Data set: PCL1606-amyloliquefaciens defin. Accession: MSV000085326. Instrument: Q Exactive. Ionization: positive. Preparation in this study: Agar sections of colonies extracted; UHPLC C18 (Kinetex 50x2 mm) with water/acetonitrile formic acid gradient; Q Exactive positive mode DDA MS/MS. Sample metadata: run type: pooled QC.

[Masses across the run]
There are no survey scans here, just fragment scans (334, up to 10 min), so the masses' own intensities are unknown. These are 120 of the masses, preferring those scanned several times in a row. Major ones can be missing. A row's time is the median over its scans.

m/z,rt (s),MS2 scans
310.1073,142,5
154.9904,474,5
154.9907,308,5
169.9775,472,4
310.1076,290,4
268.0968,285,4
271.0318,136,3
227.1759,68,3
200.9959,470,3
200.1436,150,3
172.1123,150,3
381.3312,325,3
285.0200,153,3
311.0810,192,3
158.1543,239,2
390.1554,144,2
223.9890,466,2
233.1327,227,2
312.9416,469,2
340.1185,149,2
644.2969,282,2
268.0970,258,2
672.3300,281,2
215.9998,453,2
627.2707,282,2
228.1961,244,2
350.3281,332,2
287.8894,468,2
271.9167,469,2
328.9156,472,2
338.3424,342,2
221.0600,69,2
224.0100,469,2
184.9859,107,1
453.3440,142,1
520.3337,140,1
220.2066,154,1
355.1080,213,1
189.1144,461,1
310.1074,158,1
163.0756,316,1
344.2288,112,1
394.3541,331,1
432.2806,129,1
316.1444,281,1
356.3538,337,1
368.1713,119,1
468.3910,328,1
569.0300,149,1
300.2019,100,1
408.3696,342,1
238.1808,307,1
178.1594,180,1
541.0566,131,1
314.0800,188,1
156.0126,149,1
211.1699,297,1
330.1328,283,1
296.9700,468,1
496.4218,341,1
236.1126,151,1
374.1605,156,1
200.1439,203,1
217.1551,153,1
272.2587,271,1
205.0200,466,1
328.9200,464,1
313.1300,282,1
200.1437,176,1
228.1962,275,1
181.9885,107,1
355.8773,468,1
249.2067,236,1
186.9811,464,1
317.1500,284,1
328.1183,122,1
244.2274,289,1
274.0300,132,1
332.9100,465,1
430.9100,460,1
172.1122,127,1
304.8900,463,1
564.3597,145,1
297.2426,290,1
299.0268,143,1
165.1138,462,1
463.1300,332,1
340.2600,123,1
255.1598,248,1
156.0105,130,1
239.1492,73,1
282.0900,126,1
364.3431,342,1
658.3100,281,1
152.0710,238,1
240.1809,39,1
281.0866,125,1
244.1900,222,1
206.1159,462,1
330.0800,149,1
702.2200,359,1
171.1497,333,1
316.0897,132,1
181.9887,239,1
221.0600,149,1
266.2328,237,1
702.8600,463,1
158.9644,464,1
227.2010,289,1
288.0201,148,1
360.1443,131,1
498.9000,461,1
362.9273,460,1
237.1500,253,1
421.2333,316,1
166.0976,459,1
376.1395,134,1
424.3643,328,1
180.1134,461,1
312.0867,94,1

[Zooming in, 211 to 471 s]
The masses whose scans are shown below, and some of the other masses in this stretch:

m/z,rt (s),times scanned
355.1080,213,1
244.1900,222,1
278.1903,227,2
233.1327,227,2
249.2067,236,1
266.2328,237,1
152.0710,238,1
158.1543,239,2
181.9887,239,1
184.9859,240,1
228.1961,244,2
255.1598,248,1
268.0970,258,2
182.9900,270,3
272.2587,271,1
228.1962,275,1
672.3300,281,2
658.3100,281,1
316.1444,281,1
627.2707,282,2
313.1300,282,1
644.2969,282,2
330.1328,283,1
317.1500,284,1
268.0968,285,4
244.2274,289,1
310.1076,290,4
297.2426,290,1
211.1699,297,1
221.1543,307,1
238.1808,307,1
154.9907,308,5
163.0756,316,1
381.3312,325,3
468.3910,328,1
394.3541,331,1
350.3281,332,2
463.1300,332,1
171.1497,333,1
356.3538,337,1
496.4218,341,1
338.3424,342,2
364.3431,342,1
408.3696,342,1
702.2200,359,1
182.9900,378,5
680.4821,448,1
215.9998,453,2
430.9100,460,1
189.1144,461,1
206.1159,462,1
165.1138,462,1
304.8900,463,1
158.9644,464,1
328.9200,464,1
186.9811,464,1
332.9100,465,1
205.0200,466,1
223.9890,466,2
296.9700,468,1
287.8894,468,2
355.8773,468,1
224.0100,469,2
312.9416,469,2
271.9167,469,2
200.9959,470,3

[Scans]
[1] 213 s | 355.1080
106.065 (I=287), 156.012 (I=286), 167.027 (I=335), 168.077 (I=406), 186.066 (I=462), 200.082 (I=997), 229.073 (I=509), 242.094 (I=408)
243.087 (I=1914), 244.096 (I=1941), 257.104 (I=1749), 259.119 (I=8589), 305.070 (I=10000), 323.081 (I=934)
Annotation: Likely formula C14H18N4O5S ([M+H]+, ion C14H19N4O5S+). Estimated probability 0.97.
Peaks:
- m/z 168.077 C7H10N3O2+
- m/z 186.066 C10H8N3O+
- m/z 200.082 C11H10N3O+
- m/z 229.073 C11H9N4O2+
- m/z 243.087 C12H11N4O2+
- m/z 244.096 C12H12N4O2+•
- m/z 257.104 C13H13N4O2+
- m/z 259.119 C13H15N4O2+ (loss of CH4O3S)
- m/z 305.070 C13H13N4O3S+
- m/z 323.081 C13H15N4O4S+ (loss of CH4O)

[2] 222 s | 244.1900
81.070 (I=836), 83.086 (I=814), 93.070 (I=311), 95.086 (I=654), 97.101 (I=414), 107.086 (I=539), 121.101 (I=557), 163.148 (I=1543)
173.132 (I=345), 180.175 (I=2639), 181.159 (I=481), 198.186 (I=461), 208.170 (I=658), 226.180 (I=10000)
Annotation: Likely formula C13H25NO3 ([M+H]+, ion C13H26NO3+). Estimated probability 0.99. Class: Fatty Acyls.
Peaks:
- m/z 81.070 C6H9+
- m/z 83.086 C6H11+
- m/z 95.086 C7H11+
- m/z 97.101 C7H13+
- m/z 107.086 C8H11+
- m/z 121.101 C9H13+
- m/z 163.148 C12H19+
- m/z 180.175 C12H22N+ (loss of CH2O2 + H2O)
- m/z 181.159 C12H21O+ (loss of CH5NO2)
- m/z 198.186 C12H24NO+ (loss of CH2O2)
- m/z 208.170 C13H22NO+ (loss of 2 H2O)
- m/z 226.180 C13H24NO2+ (loss of H2O)
Ranked candidates for C13H25NO3 [M+H]+:
- 13-amino-13-oxotridecanoic acid, NC(=O)CCCCCCCCCCCC(=O)O (in silico): 0.21
- none of these: 0.79

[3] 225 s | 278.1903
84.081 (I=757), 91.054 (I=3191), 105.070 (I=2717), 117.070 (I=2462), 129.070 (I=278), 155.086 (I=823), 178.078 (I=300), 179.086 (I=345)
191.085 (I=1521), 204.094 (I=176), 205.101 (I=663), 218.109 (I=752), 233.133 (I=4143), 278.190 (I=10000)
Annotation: C20H23N, seen as [M+H]+. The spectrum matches Amitriptyline, CN(C)CCC=C1c2ccccc2CCc2ccccc21 (MSI level 2).
Peaks:
- m/z 84.081 C5H10N+
- m/z 91.054 C7H7+ benzyl/tropylium
- m/z 105.070 C8H9+
- m/z 117.070 C9H9+
- m/z 129.070 C10H9+
- m/z 155.086 C12H11+
- m/z 179.086 C14H11+ (loss of C6H13N)
- m/z 191.085 C15H11+ (loss of C5H13N)
- m/z 205.101 C16H13+ from *C=C1c2ccccc2CCc2ccccc21
- m/z 218.109 C17H14+•
- m/z 233.133 C18H17+ (loss of C2H7N)
- m/z 278.190 C20H24N+ (precursor)

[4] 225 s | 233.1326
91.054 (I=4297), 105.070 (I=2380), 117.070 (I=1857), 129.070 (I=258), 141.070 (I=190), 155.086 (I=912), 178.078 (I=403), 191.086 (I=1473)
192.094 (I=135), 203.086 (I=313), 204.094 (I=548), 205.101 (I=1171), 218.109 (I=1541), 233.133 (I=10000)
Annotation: Ion formula C18H17+; adduct and structure open. Estimated probability 1.00.
Peaks:
- m/z 91.054 C7H7+
- m/z 105.070 C8H9+
- m/z 117.070 C9H9+
- m/z 129.070 C10H9+
- m/z 141.070 C11H9+ (loss of C7H8)
- m/z 155.086 C12H11+ (loss of C6H6)
- m/z 191.086 C15H11+ (loss of C3H6)
- m/z 203.086 C16H11+ (loss of C2H6)
- m/z 204.094 C16H12+•
- m/z 205.101 C16H13+ (loss of C2H4)
- m/z 218.109 C17H14+•
- m/z 233.133 C18H17+ (precursor)

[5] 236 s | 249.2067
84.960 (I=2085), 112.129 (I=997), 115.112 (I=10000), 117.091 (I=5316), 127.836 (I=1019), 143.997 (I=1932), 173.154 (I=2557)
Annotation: Likely formula C13H28O4 ([M+H]+, ion C13H29O4+). Estimated probability 0.98.
Peaks:
- m/z 115.112 C7H15O+
- m/z 117.091 C6H13O2+
- m/z 173.154 C10H21O2+ (loss of C3H8O2)

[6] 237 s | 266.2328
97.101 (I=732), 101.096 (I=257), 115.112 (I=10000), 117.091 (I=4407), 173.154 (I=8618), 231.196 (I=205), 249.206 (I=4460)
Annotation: Elutes with scan 5, and together they fit one molecule, C13H28O4, as [M+H]+ there and [M+NH4]+ here. Likely Tri(propylene glycol) butyl ether, CCCCOCC(C)OCC(C)OCC(C)O (C13H28O4, [M+NH4]+). Estimated probability 0.71. Class: Organooxygen compounds.
Peaks:
- m/z 97.101 C7H13+
- m/z 115.112 C7H15O+ from *C(C)COCCCC
- m/z 117.091 C6H13O2+ from *CC(C)OCC(C)O
- m/z 173.154 C10H21O2+ from *C(C)COC(C)COCCCC
- m/z 249.206 C13H29O4+ (loss of NH3)
Ranked candidates for C13H28O4 [M+NH4]+:
- Tri(propylene glycol) butyl ether, CCCCOCC(C)OCC(C)OCC(C)O: 0.71
- 3-[3-(3-butoxypropoxy)propoxy]propan-1-ol, CCCCOCCCOCCCOCCCO: 0.08
- none of these: 0.21

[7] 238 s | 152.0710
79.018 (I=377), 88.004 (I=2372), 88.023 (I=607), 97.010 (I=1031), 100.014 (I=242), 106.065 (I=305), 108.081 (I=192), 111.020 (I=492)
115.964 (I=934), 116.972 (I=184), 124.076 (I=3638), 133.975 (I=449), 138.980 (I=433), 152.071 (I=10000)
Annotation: Best ion formula, uncertain: C8H10NO2+.

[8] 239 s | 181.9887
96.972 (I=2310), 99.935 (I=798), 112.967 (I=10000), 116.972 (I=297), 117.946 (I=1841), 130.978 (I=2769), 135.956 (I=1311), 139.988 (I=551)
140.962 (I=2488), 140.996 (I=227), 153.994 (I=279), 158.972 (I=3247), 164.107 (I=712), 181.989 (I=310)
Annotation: Reads as inorganic or metal-containing ion. Estimated probability 0.80.

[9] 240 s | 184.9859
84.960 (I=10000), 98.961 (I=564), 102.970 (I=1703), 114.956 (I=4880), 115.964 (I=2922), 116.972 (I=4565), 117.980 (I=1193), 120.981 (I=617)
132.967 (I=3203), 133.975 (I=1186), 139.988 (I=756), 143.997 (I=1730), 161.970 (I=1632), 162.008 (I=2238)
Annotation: Reads as inorganic or metal-containing ion. Estimated probability 0.80.

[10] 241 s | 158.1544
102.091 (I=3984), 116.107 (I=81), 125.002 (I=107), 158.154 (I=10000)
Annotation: Likely formula C9H19NO ([M+H]+, ion C9H20NO+). Estimated probability 0.92.
Peaks:
- m/z 102.091 C5H12NO+ (loss of C4H8)
- m/z 158.154 C9H20NO+ (precursor)

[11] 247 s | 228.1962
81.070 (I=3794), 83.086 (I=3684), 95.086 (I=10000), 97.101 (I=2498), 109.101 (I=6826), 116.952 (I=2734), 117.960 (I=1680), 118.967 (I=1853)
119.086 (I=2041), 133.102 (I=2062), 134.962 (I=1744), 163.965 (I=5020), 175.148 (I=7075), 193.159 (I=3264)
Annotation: Ion formula C13H26NO2+; adduct and structure open. Estimated probability 0.99.
Peaks:
- m/z 81.070 C6H9+
- m/z 83.086 C6H11+
- m/z 95.086 C7H11+
- m/z 97.101 C7H13+
- m/z 109.101 C8H13+
- m/z 119.086 C9H11+
- m/z 133.102 C10H13+
- m/z 175.148 C13H19+ (loss of 2 H2O + NH3)
- m/z 193.159 C13H21O+ (loss of H2O + NH3)

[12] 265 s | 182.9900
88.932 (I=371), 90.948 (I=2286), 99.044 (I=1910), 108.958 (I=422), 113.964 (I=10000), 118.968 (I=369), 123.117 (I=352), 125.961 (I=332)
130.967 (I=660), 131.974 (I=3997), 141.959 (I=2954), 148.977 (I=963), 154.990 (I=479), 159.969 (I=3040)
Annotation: Reads as inorganic or metal-containing ion. Estimated probability 0.80.

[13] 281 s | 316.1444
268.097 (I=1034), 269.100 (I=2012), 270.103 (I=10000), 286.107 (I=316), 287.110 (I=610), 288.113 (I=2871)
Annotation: Mass differences fit C2H4 to 288.113, C2H6O to 270.103.

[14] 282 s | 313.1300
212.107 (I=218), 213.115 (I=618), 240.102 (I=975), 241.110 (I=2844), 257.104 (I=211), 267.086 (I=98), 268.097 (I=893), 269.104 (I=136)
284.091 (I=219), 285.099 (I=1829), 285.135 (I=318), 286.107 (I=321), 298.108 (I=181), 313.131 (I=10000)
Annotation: Tentative formulas, best first: C16H17N4O3+, score 0.72. Top candidate: [M+H]+ of C16H16N4O3. If C16H17N4O3+: assigned product ions: 285.135 C15H17N4O2+, 285.099 C14H13N4O3+, 269.104 C14H13N4O2+, 257.104 C13H13N4O2+, 240.102 C15H14NO2+, 212.107 C14H14NO+. Mass differences fit CO to 285.135, C2H4 to 285.099.

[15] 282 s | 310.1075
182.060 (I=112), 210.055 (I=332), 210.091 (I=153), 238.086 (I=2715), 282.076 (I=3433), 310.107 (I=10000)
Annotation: Best ion formula, uncertain: C18H16NO4+. Estimated probability 0.58.
Peaks:
- m/z 210.055 C13H8NO2+
- m/z 210.091 C14H12NO+
- m/z 238.086 C15H12NO2+ (loss of C3H4O2)
- m/z 282.076 C16H12NO4+ (loss of C2H4)
- m/z 310.107 C18H16NO4+ (precursor)

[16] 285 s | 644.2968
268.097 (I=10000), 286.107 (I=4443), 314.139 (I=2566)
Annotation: Best ion formula, uncertain: C36H42N3O8+. Another ion of the same compound would help confirm this. Estimated probability 0.84.
Peaks:
- m/z 268.097 C16H14NO3+
- m/z 286.107 C16H16NO4+
- m/z 314.139 C18H20NO4+

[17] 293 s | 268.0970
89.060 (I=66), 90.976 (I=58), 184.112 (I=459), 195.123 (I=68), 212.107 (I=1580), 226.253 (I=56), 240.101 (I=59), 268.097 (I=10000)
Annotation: Ion formula C16H14NO3+; adduct and structure open. Estimated probability 0.99. Class: Coumarins and derivatives.
Peaks:
- m/z 184.112 C13H14N+ (loss of C3O3)
- m/z 212.107 C14H14NO+ (loss of C2O2)
- m/z 268.097 C16H14NO3+ (precursor)

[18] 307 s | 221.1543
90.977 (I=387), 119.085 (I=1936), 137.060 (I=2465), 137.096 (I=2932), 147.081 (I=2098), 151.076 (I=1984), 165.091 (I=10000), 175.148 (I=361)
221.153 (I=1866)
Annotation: Tentatively 2,6-Di-tert-butyl-1,4-benzoquinone, CC(C)(C)C1=CC(=O)C=C(C(C)(C)C)C1=O (C14H20O2, [M+H]+). Estimated probability 0.64.
Peaks:
- m/z 119.085 C9H11+
- m/z 137.060 C8H9O2+ (loss of C6H12)
- m/z 137.096 C9H13O+ (loss of C5H8O)
- m/z 147.081 C10H11O+ (loss of C4H10O)
- m/z 151.076 C9H11O2+ (loss of C5H10)
- m/z 165.091 C10H13O2+ (loss of C4H8)
- m/z 221.153 C14H21O2+ (precursor)
Ranked candidates for C14H20O2 [M+H]+:
- 2,6-Di-tert-butyl-1,4-benzoquinone, CC(C)(C)C1=CC(=O)C=C(C(C)(C)C)C1=O: 0.64
- CC(C)(C)C1=CC(=O)C(C(C)(C)C)=CC1=O: 0.07
- 2,2,5,7,8-Pentamethyl-6-chromanol, Cc1c(C)c2c(c(C)c1O)CCC(C)(C)O2: 0.06
- 2,6-di(butan-2-yl)cyclohexa-2,5-diene-1,4-dione, CCC(C)C1=CC(=O)C=C(C(C)CC)C1=O: 0.04
- none of these: 0.19

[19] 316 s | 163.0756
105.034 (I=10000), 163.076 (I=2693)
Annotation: Likely formula C10H10O2 ([M+H]+, ion C10H11O2+). Estimated probability 0.89.
Peaks:
- m/z 105.034 C7H5O+ (loss of C3H6O)
- m/z 163.076 C10H11O2+ (precursor)
Ranked candidates for C10H10O2 [M+H]+:
- Allyl benzoate, C=CCOC(=O)c1ccccc1: 0.31
- Benzoylacetone, CC(=O)CC(=O)c1ccccc1: 0.10
- 1-(7-methoxycyclohepta-1,3,4,6-tetraen-1-yl)ethanone, COC1=CC=C=CC=C1C(C)=O: 0.09
- none of these: 0.50

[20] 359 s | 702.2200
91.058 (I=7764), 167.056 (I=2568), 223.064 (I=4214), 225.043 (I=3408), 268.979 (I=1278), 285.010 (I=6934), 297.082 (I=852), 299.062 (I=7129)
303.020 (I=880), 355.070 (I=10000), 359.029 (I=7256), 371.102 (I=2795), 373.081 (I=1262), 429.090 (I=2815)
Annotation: Reads as siloxane background ion. Estimated probability 0.95.

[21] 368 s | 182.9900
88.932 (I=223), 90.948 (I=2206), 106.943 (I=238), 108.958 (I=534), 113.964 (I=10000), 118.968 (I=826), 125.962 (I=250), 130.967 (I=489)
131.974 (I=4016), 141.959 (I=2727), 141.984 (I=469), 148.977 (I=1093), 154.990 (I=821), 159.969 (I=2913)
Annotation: Reads as inorganic or metal-containing ion. Estimated probability 0.80.

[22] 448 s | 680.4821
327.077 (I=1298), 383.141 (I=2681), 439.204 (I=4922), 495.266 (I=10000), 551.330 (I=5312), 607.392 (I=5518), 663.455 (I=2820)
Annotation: Likely Tris(2,4-di-tert-butylphenyl)phosphate, CC(C)(C)c1ccc(OP(=O)(Oc2ccc(C(C)(C)C)cc2C(C)(C)C)Oc2ccc(C(C)(C)C)cc2C(C)(C)C)c(C(C)(C)C)c1 (C42H63O4P, [M+NH4]+). Estimated probability 0.84. Class: Organic phosphoric acids and derivatives.
Peaks:
- m/z 327.077 C18H16O4P+
- m/z 383.141 C22H24O4P+
- m/z 439.204 C26H32O4P+
- m/z 495.266 C30H40O4P+
- m/z 551.330 C34H48O4P+
- m/z 607.392 C38H56O4P+ (loss of C4H11N)
- m/z 663.455 C42H64O4P+ (loss of NH3)
Ranked candidates for C42H63O4P [M+NH4]+:
- Tris(2,4-di-tert-butylphenyl)phosphate, CC(C)(C)c1ccc(OP(=O)(Oc2ccc(C(C)(C)C)cc2C(C)(C)C)Oc2ccc(C(C)(C)C)cc2C(C)(C)C)c(C(C)(C)C)c1: 0.84
- none of these: 0.16

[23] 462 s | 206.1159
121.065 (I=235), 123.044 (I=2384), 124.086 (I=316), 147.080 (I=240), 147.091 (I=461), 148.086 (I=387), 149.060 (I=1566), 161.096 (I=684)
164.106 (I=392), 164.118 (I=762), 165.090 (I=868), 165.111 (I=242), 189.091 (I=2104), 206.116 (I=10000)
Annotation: Mass differences fit C2H2O to 164.106.

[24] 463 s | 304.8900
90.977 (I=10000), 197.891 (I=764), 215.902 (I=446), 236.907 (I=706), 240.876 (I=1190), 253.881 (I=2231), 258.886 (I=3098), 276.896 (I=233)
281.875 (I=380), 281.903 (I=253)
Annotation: Reads as inorganic or metal-containing ion. Estimated probability 0.80.

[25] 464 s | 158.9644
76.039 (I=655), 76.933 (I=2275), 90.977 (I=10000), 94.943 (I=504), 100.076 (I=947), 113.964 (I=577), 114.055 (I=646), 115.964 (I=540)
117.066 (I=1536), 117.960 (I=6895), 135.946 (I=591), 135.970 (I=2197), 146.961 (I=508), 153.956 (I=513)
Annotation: Reads as salt cluster ion. Estimated probability 0.80.

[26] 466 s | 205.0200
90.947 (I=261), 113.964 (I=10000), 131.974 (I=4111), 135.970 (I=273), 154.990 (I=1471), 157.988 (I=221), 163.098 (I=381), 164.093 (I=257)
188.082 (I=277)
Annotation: Reads as inorganic or metal-containing ion. Estimated probability 0.80.

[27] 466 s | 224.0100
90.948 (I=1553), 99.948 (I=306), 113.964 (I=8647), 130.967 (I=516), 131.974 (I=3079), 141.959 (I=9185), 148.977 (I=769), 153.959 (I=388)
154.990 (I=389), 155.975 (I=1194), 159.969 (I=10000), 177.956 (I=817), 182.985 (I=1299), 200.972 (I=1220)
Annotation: Reads as inorganic or metal-containing ion. Estimated probability 0.80.

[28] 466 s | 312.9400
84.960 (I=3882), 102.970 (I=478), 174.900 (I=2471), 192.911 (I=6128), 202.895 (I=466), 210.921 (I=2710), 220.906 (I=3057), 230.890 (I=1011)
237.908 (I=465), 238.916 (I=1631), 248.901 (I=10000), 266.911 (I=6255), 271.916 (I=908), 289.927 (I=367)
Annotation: Reads as inorganic or metal-containing ion. Estimated probability 0.80.

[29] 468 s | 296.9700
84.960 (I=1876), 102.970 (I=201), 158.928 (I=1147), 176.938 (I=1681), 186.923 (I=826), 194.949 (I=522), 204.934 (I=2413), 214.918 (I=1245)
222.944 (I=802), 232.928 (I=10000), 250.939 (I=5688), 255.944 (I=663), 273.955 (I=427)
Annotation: Reads as inorganic or metal-containing ion. Estimated probability 0.80.

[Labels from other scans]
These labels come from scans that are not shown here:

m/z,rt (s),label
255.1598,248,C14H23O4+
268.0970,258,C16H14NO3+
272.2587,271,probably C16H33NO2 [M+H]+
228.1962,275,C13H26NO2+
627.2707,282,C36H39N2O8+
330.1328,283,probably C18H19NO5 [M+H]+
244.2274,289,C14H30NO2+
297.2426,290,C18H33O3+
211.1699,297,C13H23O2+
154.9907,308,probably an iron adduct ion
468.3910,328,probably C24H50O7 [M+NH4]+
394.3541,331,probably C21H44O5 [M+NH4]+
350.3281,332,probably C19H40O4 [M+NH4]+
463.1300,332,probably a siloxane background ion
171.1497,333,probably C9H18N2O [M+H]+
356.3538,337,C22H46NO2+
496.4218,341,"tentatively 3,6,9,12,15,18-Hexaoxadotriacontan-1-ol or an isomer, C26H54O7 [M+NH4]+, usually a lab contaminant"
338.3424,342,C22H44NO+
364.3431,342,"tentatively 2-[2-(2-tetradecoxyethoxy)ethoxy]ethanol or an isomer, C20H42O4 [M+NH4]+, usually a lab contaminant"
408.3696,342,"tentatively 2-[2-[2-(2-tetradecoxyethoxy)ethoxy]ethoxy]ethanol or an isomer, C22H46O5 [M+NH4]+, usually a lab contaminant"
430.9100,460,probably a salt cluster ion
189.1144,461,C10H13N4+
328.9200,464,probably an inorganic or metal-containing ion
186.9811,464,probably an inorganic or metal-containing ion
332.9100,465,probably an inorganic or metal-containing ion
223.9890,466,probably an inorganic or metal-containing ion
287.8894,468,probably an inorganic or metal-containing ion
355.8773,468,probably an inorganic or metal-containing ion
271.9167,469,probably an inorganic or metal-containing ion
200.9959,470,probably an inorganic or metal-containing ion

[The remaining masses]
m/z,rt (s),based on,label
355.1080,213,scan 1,probably C14H18N4O5S [M+H]+
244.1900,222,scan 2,probably C13H25NO3 [M+H]+
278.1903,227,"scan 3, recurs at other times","putatively Amitriptyline, C20H23N [M+H]+ (perhaps background, or a peak's tail)"
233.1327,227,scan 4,C18H17+
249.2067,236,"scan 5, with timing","probably [M+H]+ of the molecule that gives 266.2328 (likely Tri(propylene glycol) butyl ether), usually a lab contaminant"
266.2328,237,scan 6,"likely Tri(propylene glycol) butyl ether, C13H28O4 [M+NH4]+, usually a lab contaminant"
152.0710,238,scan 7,tentatively C8H10NO2+
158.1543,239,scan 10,probably C9H19NO [M+H]+
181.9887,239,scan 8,probably an inorganic or metal-containing ion
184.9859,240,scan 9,probably an inorganic or metal-containing ion
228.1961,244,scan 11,C13H26NO2+
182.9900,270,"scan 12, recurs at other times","probably an inorganic or metal-containing ion (perhaps background, or a peak's tail)"
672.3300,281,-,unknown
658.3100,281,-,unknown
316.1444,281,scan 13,unknown
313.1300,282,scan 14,unknown
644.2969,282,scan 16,tentatively C36H42N3O8+
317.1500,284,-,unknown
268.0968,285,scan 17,C16H14NO3+
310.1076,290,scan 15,tentatively C18H16NO4+
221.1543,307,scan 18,"tentatively 2,6-Di-tert-butyl-1,4-benzoquinone, C14H20O2 [M+H]+, usually a lab contaminant"
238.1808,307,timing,"probably [M+NH4]+ of the molecule that gives 221.1543 (tentatively 2,6-Di-tert-butyl-1,4-benzoquinone), usually a lab contaminant"
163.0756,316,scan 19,probably C10H10O2 [M+H]+
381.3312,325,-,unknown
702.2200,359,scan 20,probably a siloxane background ion
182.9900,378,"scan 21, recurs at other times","probably an inorganic or metal-containing ion (perhaps background, or a peak's tail)"
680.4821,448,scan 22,"likely Tris(2,4-di-tert-butylphenyl)phosphate, C42H63O4P [M+NH4]+, usually a lab contaminant"
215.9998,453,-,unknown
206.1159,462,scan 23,unknown
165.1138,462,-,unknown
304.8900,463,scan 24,probably an inorganic or metal-containing ion
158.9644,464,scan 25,probably a salt cluster ion
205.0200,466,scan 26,probably an inorganic or metal-containing ion
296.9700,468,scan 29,probably an inorganic or metal-containing ion
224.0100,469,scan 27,probably an inorganic or metal-containing ion
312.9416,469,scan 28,probably an inorganic or metal-containing ion

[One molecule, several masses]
- At 237 s, 2 masses probably come from one molecule, likely Tri(propylene glycol) butyl ether (C13H28O4), usually a lab contaminant: 266.2328 [M+NH4]+ and 249.2067 [M+H]+.
- At 307 s, 2 masses probably come from one molecule, tentatively 2,6-Di-tert-butyl-1,4-benzoquinone (C14H20O2), usually a lab contaminant: 221.1543 [M+H]+ and 238.1808 [M+NH4]+.